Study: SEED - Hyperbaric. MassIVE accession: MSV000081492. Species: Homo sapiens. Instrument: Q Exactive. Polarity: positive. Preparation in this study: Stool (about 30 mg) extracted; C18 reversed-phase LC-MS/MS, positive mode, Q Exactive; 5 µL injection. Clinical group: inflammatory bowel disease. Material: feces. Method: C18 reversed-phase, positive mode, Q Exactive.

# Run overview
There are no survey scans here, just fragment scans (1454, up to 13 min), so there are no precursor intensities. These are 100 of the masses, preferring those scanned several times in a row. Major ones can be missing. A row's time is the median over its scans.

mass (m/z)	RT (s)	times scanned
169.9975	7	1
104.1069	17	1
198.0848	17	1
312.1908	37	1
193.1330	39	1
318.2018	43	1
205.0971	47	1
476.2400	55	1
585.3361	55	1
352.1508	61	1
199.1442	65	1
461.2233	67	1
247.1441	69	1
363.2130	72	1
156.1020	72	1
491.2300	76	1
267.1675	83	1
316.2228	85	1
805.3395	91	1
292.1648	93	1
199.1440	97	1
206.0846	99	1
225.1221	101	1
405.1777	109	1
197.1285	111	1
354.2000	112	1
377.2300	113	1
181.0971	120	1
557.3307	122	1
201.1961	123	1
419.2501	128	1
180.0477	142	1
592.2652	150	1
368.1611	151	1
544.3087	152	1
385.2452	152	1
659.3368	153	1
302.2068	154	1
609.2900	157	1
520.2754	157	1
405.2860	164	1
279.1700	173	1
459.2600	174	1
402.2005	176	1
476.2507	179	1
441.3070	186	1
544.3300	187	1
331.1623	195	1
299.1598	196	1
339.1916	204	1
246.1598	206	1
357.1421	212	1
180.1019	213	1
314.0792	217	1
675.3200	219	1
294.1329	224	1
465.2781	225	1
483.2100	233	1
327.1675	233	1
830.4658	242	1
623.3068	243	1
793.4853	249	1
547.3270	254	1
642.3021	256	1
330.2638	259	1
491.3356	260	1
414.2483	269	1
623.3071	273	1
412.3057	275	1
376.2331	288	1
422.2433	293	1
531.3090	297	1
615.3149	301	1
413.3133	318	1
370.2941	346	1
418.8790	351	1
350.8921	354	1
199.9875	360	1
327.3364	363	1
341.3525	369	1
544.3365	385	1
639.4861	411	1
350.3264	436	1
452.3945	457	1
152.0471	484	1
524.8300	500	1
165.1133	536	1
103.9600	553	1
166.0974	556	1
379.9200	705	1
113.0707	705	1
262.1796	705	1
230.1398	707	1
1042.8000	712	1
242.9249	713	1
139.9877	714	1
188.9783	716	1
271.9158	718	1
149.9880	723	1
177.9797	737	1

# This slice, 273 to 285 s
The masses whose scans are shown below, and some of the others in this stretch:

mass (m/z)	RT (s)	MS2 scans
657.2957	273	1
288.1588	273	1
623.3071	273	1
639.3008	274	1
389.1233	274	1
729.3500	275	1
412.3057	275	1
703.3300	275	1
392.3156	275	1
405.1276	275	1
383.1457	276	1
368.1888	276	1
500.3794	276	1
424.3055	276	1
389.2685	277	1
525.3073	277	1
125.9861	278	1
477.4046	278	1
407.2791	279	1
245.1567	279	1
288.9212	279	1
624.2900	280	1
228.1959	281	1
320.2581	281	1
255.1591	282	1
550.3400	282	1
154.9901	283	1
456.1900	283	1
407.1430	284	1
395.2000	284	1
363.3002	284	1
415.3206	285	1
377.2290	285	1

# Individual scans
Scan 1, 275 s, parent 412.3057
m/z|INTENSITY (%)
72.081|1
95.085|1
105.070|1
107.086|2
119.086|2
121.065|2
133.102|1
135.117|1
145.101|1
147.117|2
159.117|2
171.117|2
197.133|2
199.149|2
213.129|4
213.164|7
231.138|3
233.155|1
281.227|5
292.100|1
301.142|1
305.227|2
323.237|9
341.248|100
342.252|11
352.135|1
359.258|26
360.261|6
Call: [M+NH4]+ of C23H38O5; best candidate, uncertain: Norcholic acid, CC(CC(=O)O)C1CCC2C3C(O)CC4CC(O)CCC4(C)C3CC(O)C12C. (p = 0.53).
Peaks: m/z 213.164 C16H21+ | m/z 281.227 C21H29+ | m/z 323.237 C23H31O+ | m/z 341.248 C23H33O2+ | m/z 359.258 C23H35O3+ (loss of 2 H2O + NH3)
Ranked candidates for C23H38O5 [M+NH4]+: Norcholic acid, CC(CC(=O)O)C1CCC2C3C(O)CC4CC(O)CCC4(C)C3CC(O)C12C, p=53% | CC(CCC(=O)O)C1CCC2C1C(O)CC1C2C(O)CC2CC(O)CCC21C, p=8% | CC(CCC(=O)O)C1CCC2C3C(O)CC4CC(O)CCC4C3CC(O)C12C, p=5% | Noravicholic acid, CC(CC(=O)O)C1C(O)CC2C3C(O)CC4CC(O)CCC4(C)C3CCC21C, p=4% | CC(CCC(=O)O)C1C(O)CC2C1CCC1C2C(O)CC2CC(O)CCC21C, p=4% | other, p=26%

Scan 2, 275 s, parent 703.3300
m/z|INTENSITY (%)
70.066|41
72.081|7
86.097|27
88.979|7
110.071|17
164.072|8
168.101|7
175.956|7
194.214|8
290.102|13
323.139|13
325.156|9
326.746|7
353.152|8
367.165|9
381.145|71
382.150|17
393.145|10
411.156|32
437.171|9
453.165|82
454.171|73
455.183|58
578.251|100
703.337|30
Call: Formula C39H44F2N4O6 ([M+H]+), rings plus double bonds: 19. No structure assigned.
Peaks: m/z 70.066 C4H8N+ | m/z 72.081 C4H10N+ | m/z 86.097 C5H12N+ | m/z 110.071 C5H8N3+ | m/z 164.072 C6H11FNO3+ | m/z 168.101 C9H14NO2+ | m/z 455.183 C30H25F2O2+ | m/z 578.251 C37H34F2NO3+ | m/z 703.337 precursor

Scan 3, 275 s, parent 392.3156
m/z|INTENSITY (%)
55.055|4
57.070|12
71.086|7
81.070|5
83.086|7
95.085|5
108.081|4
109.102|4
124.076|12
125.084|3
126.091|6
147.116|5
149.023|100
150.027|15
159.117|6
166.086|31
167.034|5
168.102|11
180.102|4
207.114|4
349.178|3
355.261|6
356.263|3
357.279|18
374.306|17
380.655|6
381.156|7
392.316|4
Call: Composition C24H42NO3+; not identified further. (p = 0.95).
Peaks: m/z 57.070 C4H9+ | m/z 71.086 C5H11+ | m/z 81.070 C6H9+ | m/z 83.086 C6H11+ | m/z 95.085 C7H11+ | m/z 124.076 C7H10NO+ | m/z 126.091 C7H12NO+ | m/z 147.116 C11H15+ | m/z 149.023 C8H5O3+ | m/z 159.117 C12H15+ | m/z 166.086 C9H12NO2+ | m/z 168.102 C9H14NO2+ | m/z 357.279 C24H37O2+ (loss of H2O + NH3) | m/z 374.306 C24H40NO2+ (loss of H2O) | m/z 392.316 precursor

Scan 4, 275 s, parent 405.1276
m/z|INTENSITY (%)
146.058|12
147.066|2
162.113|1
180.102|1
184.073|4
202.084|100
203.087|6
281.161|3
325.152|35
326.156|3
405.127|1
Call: Tentative formulas, best first: C18H26N2NaO3S2+ 0.09.

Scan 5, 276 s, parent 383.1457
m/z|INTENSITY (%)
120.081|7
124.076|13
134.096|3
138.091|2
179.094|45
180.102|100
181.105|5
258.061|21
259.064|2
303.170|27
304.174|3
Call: Small ions: 124.076 C7H10NO+, 120.081 C8H10N+. Tentative formulas, best first: C18H27N2O3S2+ 0.26; C17H23N2O8+ 0.12.

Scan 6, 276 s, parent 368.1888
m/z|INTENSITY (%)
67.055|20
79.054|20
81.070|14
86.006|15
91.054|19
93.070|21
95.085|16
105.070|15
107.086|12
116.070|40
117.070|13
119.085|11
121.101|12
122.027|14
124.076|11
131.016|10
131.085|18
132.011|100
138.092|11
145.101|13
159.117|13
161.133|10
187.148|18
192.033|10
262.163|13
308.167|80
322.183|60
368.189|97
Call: Likely formula C19H29NO4S ([M+H]+, ion C19H30NO4S+). (p = 0.90).
Peaks: m/z 67.055 C5H7+ | m/z 79.054 C6H7+ | m/z 81.070 C6H9+ | m/z 86.006 C3H4NS+ | m/z 91.054 C7H7+ | m/z 93.070 C7H9+ | m/z 95.085 C7H11+ | m/z 105.070 C8H9+ | m/z 107.086 C8H11+ | m/z 116.070 C5H10NO2+ | m/z 117.070 C9H9+ | m/z 119.085 C9H11+ | m/z 121.101 C9H13+ | m/z 122.027 C3H8NO2S+ | m/z 124.076 C7H10NO+ | m/z 131.016 C5H7O2S+ | m/z 131.085 C10H11+ | m/z 132.011 C4H6NO2S+ | m/z 138.092 C8H12NO+ | m/z 145.101 C11H13+ | m/z 159.117 C12H15+ | m/z 161.133 C12H17+ | m/z 187.148 C14H19+ | m/z 192.033 C6H10NO4S+ | m/z 262.163 C16H24NS+ | m/z 308.167 C17H26NO2S+ (loss of C2H4O2) | m/z 322.183 C18H28NO2S+ (loss of CH2O2) | m/z 368.189 precursor

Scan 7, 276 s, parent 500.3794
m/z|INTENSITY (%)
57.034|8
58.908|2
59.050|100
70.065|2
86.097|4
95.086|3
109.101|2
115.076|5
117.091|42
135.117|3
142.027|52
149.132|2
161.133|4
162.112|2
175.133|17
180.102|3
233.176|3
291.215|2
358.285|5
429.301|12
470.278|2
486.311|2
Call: [M+NH4]+ of C24H50O9; best candidate, uncertain: PPG (8), CC(O)COC(C)COC(C)COC(C)COC(C)COC(C)COC(C)COC(C)CO. (p = 0.69).
Peaks: m/z 57.034 C3H5O+ | m/z 59.050 C3H7O+ | m/z 115.076 C6H11O2+ | m/z 117.091 C6H13O2+ | m/z 142.027 C6H6O4+• | m/z 175.133 C9H19O3+
Ranked candidates for C24H50O9 [M+NH4]+: PPG (8), CC(O)COC(C)COC(C)COC(C)COC(C)COC(C)COC(C)COC(C)CO, p=69% | CC(O)COC(C)COC(C)COC(C)COCC(C)OCC(C)OCC(C)OCC(C)O, p=6% | other, p=25%

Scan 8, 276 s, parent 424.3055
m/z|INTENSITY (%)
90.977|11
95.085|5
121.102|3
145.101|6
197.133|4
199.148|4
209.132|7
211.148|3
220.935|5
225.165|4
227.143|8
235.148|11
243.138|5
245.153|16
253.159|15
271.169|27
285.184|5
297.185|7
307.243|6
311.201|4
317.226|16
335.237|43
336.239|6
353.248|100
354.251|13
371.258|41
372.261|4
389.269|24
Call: [M+NH4]+ of C24H38O5; best candidate, uncertain: 7-Ketodeoxycholic acid, CC(CCC(=O)O)C1CCC2C3C(=O)CC4CC(O)CCC4(C)C3CC(O)C12C. (p = 0.67).
Peaks: m/z 95.085 C7H11+ | m/z 145.101 C11H13+ | m/z 197.133 C15H17+ | m/z 209.132 C16H17+ | m/z 227.143 C16H19O+ | m/z 307.243 C23H31+ | m/z 335.237 C24H31O+ | m/z 353.248 C24H33O2+ | m/z 371.258 C24H35O3+ (loss of 2 H2O + NH3) | m/z 389.269 C24H37O4+ (loss of H2O + NH3)
Ranked candidates for C24H38O5 [M+NH4]+: 7-Ketodeoxycholic acid, CC(CCC(=O)O)C1CCC2C3C(=O)CC4CC(O)CCC4(C)C3CC(O)C12C, p=67% | other, p=33%

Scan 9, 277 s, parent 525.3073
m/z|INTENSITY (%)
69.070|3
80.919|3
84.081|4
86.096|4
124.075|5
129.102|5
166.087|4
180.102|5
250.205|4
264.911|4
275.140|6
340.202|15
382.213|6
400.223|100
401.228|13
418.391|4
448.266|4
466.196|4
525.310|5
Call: Best ion formula, uncertain: C29H41N4O5+. (p = 0.68).
Peaks: m/z 84.081 C5H10N+ | m/z 124.075 C7H10NO+ | m/z 129.102 C6H13N2O+ | m/z 180.102 C10H14NO2+ | m/z 275.140 C15H19N2O3+ | m/z 340.202 C20H26N3O2+ | m/z 382.213 C22H28N3O3+ | m/z 400.223 C22H30N3O4+ | m/z 525.310 precursor
Ranked candidates for C29H40N4O5 [M+H]+: COc1ccc(-c2cnc3c(c2)C(=O)N(C(C)CO)CC(C)C(CN(C)C(=O)NC2CCCCC2)O3)cc1, p=11% | COc1cccc(-c2cnc3c(c2)C(=O)N(C(C)CO)CC(C)C(CN(C)C(=O)NC2CCCCC2)O3)c1, p=8% | other, p=81%

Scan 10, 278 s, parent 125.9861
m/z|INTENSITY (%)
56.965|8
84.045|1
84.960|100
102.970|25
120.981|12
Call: Reads as calcium adduct ion (CaC3H4NO2+). (p = 0.65)

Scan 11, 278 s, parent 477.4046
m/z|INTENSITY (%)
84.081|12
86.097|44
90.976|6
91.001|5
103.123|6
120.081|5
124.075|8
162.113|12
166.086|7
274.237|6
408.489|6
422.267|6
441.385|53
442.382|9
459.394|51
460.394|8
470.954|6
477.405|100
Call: Likely formula C29H52N2O3 ([M+H]+, ion C29H53N2O3+). (p = 0.89).
Peaks: m/z 84.081 C5H10N+ | m/z 86.097 C5H12N+ | m/z 103.123 C5H15N2+ | m/z 120.081 C8H10N+ | m/z 124.075 C7H10NO+ | m/z 162.113 C7H16NO3+ | m/z 166.086 C9H12NO2+ | m/z 274.237 C15H32NO3+ | m/z 441.385 C29H49N2O+ (loss of 2 H2O) | m/z 459.394 C29H51N2O2+ (loss of H2O) | m/z 477.405 precursor
Ranked candidates for C29H52N2O3 [M+H]+: CC(CCC(=O)NCCCCCN)C1CCC2C3CC(O)C4CC(O)CCC4(C)C3CCC12C (in silico), p=10% | CC(CCC(=O)NCCCN(C)C)C1CCC2C3CCC4CC(O)CCC4(C)C3CC(O)C12C, p=5% | other, p=85%

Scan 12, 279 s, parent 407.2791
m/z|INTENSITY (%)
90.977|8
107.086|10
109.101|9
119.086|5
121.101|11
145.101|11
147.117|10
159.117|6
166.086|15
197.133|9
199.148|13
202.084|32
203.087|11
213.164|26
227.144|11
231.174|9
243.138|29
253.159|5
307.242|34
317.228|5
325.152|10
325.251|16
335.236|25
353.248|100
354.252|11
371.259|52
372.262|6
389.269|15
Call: Appears at about the same time as scan 8, and the two masses fit one molecule, C24H38O5, as [M+NH4]+ there and [M+H]+ here. Without that clue: Level 3: C24H38O5 | [M+H]+ | 3-alpha-7-beta-12-keto or isomer | CC(CCC(=O)O)C1CCC2C3C(O)CC4CC(O)CCC4(C)C3CC(=O)C12C.
Peaks: m/z 107.086 C8H11+ | m/z 109.101 C8H13+ | m/z 119.086 C9H11+ | m/z 121.101 C9H13+ | m/z 145.101 C11H13+ | m/z 147.117 C11H15+ | m/z 159.117 C12H15+ | m/z 197.133 C15H17+ | m/z 199.148 C15H19+ | m/z 213.164 C16H21+ | m/z 231.174 C16H23O+ | m/z 307.242 C23H31+ | m/z 335.236 C24H31O+ | m/z 353.248 C24H33O2+ (loss of 3 H2O) | m/z 371.259 C24H35O3+ (loss of 2 H2O) | m/z 389.269 C24H37O4+ (loss of H2O)

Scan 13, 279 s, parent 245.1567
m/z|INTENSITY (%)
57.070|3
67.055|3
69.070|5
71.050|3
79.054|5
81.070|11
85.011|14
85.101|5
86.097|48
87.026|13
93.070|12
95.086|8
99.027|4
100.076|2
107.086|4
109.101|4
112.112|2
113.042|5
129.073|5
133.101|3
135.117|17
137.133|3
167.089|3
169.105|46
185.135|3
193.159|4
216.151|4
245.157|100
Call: Small ions: 137.133 C10H17+, 109.101 C8H13+, 95.086 C7H11+, 86.097 C5H12N+, 85.101 C6H13+, 81.070 C6H9+, 71.050 C4H7O+, 69.070 C5H9+, 67.055 C5H7+, 57.070 C4H9+. Often a marker: 86.097 (leucine or isoleucine immonium); isomers are possible.

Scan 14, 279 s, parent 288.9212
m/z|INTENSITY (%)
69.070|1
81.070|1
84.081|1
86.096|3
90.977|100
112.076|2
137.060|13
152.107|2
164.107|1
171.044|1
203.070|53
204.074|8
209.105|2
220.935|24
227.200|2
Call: Likely inorganic or metal-containing ion. (p = 0.80)

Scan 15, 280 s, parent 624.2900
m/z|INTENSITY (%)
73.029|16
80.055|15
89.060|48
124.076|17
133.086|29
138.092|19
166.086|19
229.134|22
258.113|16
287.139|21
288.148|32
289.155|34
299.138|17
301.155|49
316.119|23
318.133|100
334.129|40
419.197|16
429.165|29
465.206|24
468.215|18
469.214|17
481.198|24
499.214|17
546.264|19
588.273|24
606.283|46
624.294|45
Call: Small ions: 138.092 C8H12NO+, 133.086 C6H13O3+, 124.076 C7H10NO+, 89.060 C4H9O2+, 73.029 C3H5O2+. Often a marker: 133.086 (polyethylene glycol unit), 89.060 (polyethylene glycol unit); isomers are possible. Tentative formulas, best first: C33H42N3O9+ 0.19.

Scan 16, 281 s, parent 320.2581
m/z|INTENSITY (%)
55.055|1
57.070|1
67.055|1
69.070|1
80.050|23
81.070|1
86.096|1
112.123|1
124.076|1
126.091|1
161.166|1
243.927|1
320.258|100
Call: [M]+ of C20H34NO2; a weak lead is 15-pyridin-1-ium-1-ylpentadecanoic acid, O=C(O)CCCCCCCCCCCCCC[n+]1ccccc1 or something close to it. (p = 0.66).
Peaks: m/z 55.055 C4H7+ | m/z 57.070 C4H9+ | m/z 69.070 C5H9+ | m/z 80.050 C5H6N+ | m/z 320.258 precursor

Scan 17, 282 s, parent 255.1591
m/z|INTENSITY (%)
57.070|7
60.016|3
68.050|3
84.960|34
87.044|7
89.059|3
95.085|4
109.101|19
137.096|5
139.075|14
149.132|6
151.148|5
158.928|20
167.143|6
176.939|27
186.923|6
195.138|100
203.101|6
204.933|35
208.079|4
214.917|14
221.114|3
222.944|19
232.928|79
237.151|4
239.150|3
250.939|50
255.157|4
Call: Composition C14H23O4+; not identified further. A better scan would help confirm this. Some main peaks are unassigned, so the spectrum may be mixed.

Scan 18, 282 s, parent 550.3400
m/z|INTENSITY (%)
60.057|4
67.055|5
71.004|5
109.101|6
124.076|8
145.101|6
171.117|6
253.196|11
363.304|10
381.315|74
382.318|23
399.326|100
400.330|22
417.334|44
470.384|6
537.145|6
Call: Composition C27H52NO8S+; not identified further. A better scan would help confirm this.

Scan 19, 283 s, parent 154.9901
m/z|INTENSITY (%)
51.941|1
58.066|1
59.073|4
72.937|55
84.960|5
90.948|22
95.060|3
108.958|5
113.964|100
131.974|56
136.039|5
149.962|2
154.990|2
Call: Likely inorganic or metal-containing ion. (p = 0.80)

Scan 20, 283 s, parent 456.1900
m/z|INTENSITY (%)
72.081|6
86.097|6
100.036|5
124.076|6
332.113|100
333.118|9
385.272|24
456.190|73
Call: Small ions: 124.076 C7H10NO+, 86.097 C5H12N+, 72.081 C4H10N+.

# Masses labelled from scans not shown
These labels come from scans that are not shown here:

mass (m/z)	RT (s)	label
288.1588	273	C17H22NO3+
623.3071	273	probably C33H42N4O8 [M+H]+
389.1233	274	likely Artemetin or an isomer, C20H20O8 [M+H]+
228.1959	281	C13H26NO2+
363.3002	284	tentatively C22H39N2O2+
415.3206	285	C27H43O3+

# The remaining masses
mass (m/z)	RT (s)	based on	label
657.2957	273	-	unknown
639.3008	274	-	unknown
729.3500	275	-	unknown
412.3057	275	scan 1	tentatively Norcholic acid, C23H38O5 [M+NH4]+
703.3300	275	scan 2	probably C39H44F2N4O6 [M+H]+
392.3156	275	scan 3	C24H42NO3+
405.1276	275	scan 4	unknown
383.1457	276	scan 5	unknown
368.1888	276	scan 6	probably C19H29NO4S [M+H]+
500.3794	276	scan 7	tentatively PPG (8), C24H50O9 [M+NH4]+, usually a lab contaminant
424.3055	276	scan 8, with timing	tentatively 7-Ketodeoxycholic acid, C24H38O5 [M+NH4]+, though it may just be [M+NH4]+ of the molecule that gives 407.2791 (tentatively 3-alpha-7-beta-12-keto or an isomer)
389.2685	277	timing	probably [M+H-H2O]+ of the molecule that gives 407.2791 (tentatively 3-alpha-7-beta-12-keto or an isomer)
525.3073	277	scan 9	tentatively C29H41N4O5+
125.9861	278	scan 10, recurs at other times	probably a calcium adduct ion (perhaps background, or a peak's tail)
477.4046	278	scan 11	probably C29H52N2O3 [M+H]+
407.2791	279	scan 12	tentatively 3-alpha-7-beta-12-keto or an isomer, C24H38O5 [M+H]+
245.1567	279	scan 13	unknown
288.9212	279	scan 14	probably an inorganic or metal-containing ion
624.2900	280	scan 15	unknown
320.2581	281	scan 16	tentatively 15-pyridin-1-ium-1-ylpentadecanoic acid or an isomer, C20H34NO2 [M]+
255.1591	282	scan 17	probably C14H23O4+ (the spectrum may be mixed)
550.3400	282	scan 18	probably C27H52NO8S+
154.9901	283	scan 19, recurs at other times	probably an inorganic or metal-containing ion (perhaps background, or a peak's tail)
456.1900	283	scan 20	unknown
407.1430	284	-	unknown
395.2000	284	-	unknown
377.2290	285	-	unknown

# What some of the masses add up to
- At 279 s, 2 masses probably come from one molecule, tentatively 3-alpha-7-beta-12-keto or an isomer (C24H38O5): 407.2791 [M+H]+ and 389.2685 [M+H-H2O]+.